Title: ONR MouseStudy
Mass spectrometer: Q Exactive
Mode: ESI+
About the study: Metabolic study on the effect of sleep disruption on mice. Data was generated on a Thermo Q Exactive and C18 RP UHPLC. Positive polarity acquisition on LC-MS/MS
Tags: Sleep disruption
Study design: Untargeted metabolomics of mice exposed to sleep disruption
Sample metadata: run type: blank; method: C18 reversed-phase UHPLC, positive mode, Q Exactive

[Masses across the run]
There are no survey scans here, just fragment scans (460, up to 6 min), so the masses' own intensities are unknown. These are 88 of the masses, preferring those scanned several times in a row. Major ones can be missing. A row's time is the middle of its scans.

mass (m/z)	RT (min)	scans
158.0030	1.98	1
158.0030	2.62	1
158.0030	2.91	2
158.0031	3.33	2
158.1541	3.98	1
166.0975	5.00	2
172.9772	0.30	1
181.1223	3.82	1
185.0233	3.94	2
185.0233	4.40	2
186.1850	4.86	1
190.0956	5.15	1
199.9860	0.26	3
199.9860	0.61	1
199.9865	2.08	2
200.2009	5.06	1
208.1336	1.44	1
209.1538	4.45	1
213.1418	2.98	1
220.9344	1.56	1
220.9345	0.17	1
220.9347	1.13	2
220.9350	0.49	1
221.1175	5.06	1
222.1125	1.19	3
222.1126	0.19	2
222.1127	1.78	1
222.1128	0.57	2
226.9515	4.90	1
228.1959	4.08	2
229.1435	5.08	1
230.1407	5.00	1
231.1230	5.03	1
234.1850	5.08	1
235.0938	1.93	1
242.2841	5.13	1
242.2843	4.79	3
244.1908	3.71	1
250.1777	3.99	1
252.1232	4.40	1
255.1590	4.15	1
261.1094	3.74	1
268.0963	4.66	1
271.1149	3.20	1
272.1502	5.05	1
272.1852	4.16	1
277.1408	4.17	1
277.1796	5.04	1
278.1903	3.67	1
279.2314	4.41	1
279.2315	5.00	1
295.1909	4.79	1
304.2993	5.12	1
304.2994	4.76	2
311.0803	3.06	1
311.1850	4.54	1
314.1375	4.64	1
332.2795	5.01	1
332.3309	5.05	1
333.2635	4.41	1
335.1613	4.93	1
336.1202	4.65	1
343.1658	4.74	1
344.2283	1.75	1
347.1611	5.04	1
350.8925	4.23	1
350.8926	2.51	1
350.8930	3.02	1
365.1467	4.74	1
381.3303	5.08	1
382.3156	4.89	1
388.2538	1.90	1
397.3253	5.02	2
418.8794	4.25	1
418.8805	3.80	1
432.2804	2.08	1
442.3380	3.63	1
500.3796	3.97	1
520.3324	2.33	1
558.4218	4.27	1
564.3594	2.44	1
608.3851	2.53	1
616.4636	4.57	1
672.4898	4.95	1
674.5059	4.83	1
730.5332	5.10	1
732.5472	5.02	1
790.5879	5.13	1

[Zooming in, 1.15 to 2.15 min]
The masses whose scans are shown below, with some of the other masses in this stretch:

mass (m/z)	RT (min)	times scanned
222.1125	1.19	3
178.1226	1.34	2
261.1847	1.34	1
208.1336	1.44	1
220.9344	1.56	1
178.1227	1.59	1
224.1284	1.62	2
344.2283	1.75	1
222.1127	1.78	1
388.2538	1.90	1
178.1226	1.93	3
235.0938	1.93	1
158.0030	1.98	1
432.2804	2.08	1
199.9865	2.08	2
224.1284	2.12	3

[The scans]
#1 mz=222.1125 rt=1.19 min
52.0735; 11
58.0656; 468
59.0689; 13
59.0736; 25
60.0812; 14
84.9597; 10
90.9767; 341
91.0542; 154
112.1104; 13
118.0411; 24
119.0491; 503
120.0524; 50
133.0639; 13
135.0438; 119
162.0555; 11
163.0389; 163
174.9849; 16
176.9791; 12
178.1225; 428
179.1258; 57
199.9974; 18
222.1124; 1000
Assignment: Composition C12H16NO3+; not identified further.
Candidates for C12H16NO3 [M]+, with the chance of each: C[N+](C)(C)CC(=O)c1ccc(C(=O)O)cc1 (in silico) 0.09; C[N+](C)(C)C(C(=O)O)C(=O)c1ccccc1 (in silico) 0.07; other 0.84
Peak assignments: 222.1124: C12H16NO3+ (precursor); 178.1225: C11H16NO+; 163.0389: C9H7O3+; 135.0438: C8H7O2+; 119.0491: C8H7O+; 91.0542: C7H7+; 58.0656: C3H8N+

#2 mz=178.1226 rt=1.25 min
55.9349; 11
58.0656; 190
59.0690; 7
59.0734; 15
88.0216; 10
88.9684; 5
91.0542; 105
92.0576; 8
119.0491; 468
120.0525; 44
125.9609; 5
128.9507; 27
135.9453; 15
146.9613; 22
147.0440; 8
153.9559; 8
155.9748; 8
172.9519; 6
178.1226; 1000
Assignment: Composition C11H16NO+; not identified further.
Candidates for C11H16NO [M]+, with the chance of each: (3-formylphenyl)methyl-trimethylazanium, C[N+](C)(C)Cc1cccc(C=O)c1 0.18; (2-formylphenyl)methyl-trimethylazanium, C[N+](C)(C)Cc1ccccc1C=O 0.18; trimethyl(phenacyl)azanium, C[N+](C)(C)CC(=O)c1ccccc1 0.16; (4-formylphenyl)methyl-trimethylazanium, C[N+](C)(C)Cc1ccc(C=O)cc1 0.04; other 0.44
Peak assignments: 178.1226: C11H16NO+ (precursor); 119.0491: C8H7O+; 91.0542: C7H7+; 58.0656: C3H8N+

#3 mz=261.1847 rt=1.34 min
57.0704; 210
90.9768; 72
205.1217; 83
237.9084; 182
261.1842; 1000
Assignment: Composition C17H25O2+; not identified further.
Peak assignments: 261.1842: C17H25O2+ (precursor); 205.1217: C13H17O2+; 57.0704: C4H9+

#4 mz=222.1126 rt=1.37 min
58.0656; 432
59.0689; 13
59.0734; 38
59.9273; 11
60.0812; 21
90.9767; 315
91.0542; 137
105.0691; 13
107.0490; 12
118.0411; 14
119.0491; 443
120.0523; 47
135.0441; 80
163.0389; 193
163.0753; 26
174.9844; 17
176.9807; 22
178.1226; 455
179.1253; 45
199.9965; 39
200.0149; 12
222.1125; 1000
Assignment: Composition C12H16NO3+; not identified further.
Candidates for C12H16NO3 [M]+, with the chance of each: C[N+](C)(C)CC(=O)c1ccc(C(=O)O)cc1 (in silico) 0.09; C[N+](C)(C)C(C(=O)O)C(=O)c1ccccc1 (in silico) 0.07; other 0.84
Peak assignments: 222.1125: C12H16NO3+ (precursor); 178.1226: C11H16NO+; 163.0753: C10H11O2+; 163.0389: C9H7O3+; 135.0441: C8H7O2+; 119.0491: C8H7O+; 91.0542: C7H7+; 60.0812: C3H10N+; 58.0656: C3H8N+

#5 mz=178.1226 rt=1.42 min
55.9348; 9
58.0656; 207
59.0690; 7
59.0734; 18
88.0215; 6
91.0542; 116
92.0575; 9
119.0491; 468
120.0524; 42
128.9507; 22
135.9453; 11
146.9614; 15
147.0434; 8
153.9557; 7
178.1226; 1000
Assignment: Composition C11H16NO+; not identified further.
Candidates for C11H16NO [M]+, with the chance of each: (3-formylphenyl)methyl-trimethylazanium, C[N+](C)(C)Cc1cccc(C=O)c1 0.18; (2-formylphenyl)methyl-trimethylazanium, C[N+](C)(C)Cc1ccccc1C=O 0.18; trimethyl(phenacyl)azanium, C[N+](C)(C)CC(=O)c1ccccc1 0.16; (4-formylphenyl)methyl-trimethylazanium, C[N+](C)(C)Cc1ccc(C=O)cc1 0.04; other 0.44
Peak assignments: 178.1226: C11H16NO+ (precursor); 119.0491: C8H7O+; 91.0542: C7H7+; 58.0656: C3H8N+

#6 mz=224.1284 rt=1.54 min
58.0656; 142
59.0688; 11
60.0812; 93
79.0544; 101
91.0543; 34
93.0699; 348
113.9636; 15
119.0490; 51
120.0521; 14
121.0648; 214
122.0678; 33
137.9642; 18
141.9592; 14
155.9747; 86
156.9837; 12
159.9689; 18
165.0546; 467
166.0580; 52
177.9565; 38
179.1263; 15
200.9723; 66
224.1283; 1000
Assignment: Composition C12H18NO3+; not identified further.
Peak assignments: 224.1283: C12H18NO3+ (precursor); 165.0546: C9H9O3+; 121.0648: C8H9O+; 119.0490: C8H7O+; 93.0699: C7H9+; 91.0543: C7H7+; 79.0544: C6H7+; 60.0812: C3H10N+; 58.0656: C3H8N+

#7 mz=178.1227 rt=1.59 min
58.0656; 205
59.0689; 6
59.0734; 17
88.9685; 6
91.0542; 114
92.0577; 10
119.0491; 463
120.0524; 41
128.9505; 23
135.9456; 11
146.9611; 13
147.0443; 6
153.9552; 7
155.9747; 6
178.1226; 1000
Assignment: Composition C11H16NO+; not identified further.
Candidates for C11H16NO [M]+, with the chance of each: (3-formylphenyl)methyl-trimethylazanium, C[N+](C)(C)Cc1cccc(C=O)c1 0.34; (2-formylphenyl)methyl-trimethylazanium, C[N+](C)(C)Cc1ccccc1C=O 0.27; trimethyl(phenacyl)azanium, C[N+](C)(C)CC(=O)c1ccccc1 0.16; (4-formylphenyl)methyl-trimethylazanium, C[N+](C)(C)Cc1ccc(C=O)cc1 0.04; other 0.19
Peak assignments: 178.1226: C11H16NO+ (precursor); 119.0491: C8H7O+; 91.0542: C7H7+; 58.0656: C3H8N+

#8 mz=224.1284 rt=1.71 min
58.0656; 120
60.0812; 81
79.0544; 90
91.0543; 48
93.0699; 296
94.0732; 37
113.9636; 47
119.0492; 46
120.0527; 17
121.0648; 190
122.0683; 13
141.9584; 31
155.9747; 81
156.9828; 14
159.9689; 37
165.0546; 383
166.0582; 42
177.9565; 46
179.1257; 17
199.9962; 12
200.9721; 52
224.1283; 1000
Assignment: Composition C12H18NO3+; not identified further.
Peak assignments: 224.1283: C12H18NO3+ (precursor); 165.0546: C9H9O3+; 121.0648: C8H9O+; 119.0492: C8H7O+; 93.0699: C7H9+; 91.0543: C7H7+; 79.0544: C6H7+; 60.0812: C3H10N+; 58.0656: C3H8N+

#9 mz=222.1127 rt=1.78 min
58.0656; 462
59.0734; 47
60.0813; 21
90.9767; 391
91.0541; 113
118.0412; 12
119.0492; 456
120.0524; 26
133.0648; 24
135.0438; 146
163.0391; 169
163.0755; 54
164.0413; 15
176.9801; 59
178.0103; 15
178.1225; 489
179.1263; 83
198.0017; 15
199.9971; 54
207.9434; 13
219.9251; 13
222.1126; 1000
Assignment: Composition C12H16NO3+; not identified further.
Candidates for C12H16NO3 [M]+, with the chance of each: C[N+](C)(C)CC(=O)c1ccc(C(=O)O)cc1 (in silico) 0.09; C[N+](C)(C)C(C(=O)O)C(=O)c1ccccc1 (in silico) 0.07; other 0.84
Peak assignments: 222.1126: C12H16NO3+ (precursor); 178.1225: C11H16NO+; 163.0755: C10H11O2+; 163.0391: C9H7O3+; 135.0438: C8H7O2+; 133.0648: C9H9O+; 119.0492: C8H7O+; 91.0541: C7H7+; 60.0813: C3H10N+; 58.0656: C3H8N+

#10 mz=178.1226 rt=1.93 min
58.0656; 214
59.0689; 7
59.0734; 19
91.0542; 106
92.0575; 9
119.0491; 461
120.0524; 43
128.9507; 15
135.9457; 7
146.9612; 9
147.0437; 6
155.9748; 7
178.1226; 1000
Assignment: Composition C11H16NO+; not identified further.
Candidates for C11H16NO [M]+, with the chance of each: (3-formylphenyl)methyl-trimethylazanium, C[N+](C)(C)Cc1cccc(C=O)c1 0.34; (2-formylphenyl)methyl-trimethylazanium, C[N+](C)(C)Cc1ccccc1C=O 0.27; trimethyl(phenacyl)azanium, C[N+](C)(C)CC(=O)c1ccccc1 0.16; (4-formylphenyl)methyl-trimethylazanium, C[N+](C)(C)Cc1ccc(C=O)cc1 0.04; other 0.19
Peak assignments: 178.1226: C11H16NO+ (precursor); 119.0491: C8H7O+; 91.0542: C7H7+; 58.0656: C3H8N+

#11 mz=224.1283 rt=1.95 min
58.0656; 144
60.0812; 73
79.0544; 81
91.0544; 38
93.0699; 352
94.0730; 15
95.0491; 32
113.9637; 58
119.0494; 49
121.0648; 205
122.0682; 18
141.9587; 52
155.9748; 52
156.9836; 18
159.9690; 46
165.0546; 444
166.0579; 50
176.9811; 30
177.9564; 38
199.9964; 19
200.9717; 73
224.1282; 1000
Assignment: Composition C12H18NO3+; not identified further.
Peak assignments: 224.1282: C12H18NO3+ (precursor); 165.0546: C9H9O3+; 121.0648: C8H9O+; 119.0494: C8H7O+; 95.0491: C6H7O+; 93.0699: C7H9+; 91.0544: C7H7+; 79.0544: C6H7+; 60.0812: C3H10N+; 58.0656: C3H8N+

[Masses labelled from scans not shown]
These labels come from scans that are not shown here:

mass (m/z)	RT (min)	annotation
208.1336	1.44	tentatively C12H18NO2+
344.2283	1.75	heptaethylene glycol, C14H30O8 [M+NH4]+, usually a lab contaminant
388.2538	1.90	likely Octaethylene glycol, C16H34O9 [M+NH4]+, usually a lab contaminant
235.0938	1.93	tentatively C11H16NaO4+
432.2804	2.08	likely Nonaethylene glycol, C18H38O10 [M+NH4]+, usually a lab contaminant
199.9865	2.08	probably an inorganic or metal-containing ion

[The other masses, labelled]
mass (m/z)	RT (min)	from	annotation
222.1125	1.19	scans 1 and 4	C12H16NO3+
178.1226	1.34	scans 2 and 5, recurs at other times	C11H16NO+ (perhaps background, or a peak's tail)
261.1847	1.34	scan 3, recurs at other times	C17H25O2+ (perhaps background, or a peak's tail)
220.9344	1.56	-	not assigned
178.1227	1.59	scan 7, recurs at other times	C11H16NO+ (perhaps background, or a peak's tail)
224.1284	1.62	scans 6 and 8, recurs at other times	C12H18NO3+ (perhaps background, or a peak's tail)
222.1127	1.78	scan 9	C12H16NO3+
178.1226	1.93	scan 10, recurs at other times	C11H16NO+ (perhaps background, or a peak's tail)
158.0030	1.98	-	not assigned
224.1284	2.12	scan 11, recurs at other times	C12H18NO3+ (perhaps background, or a peak's tail)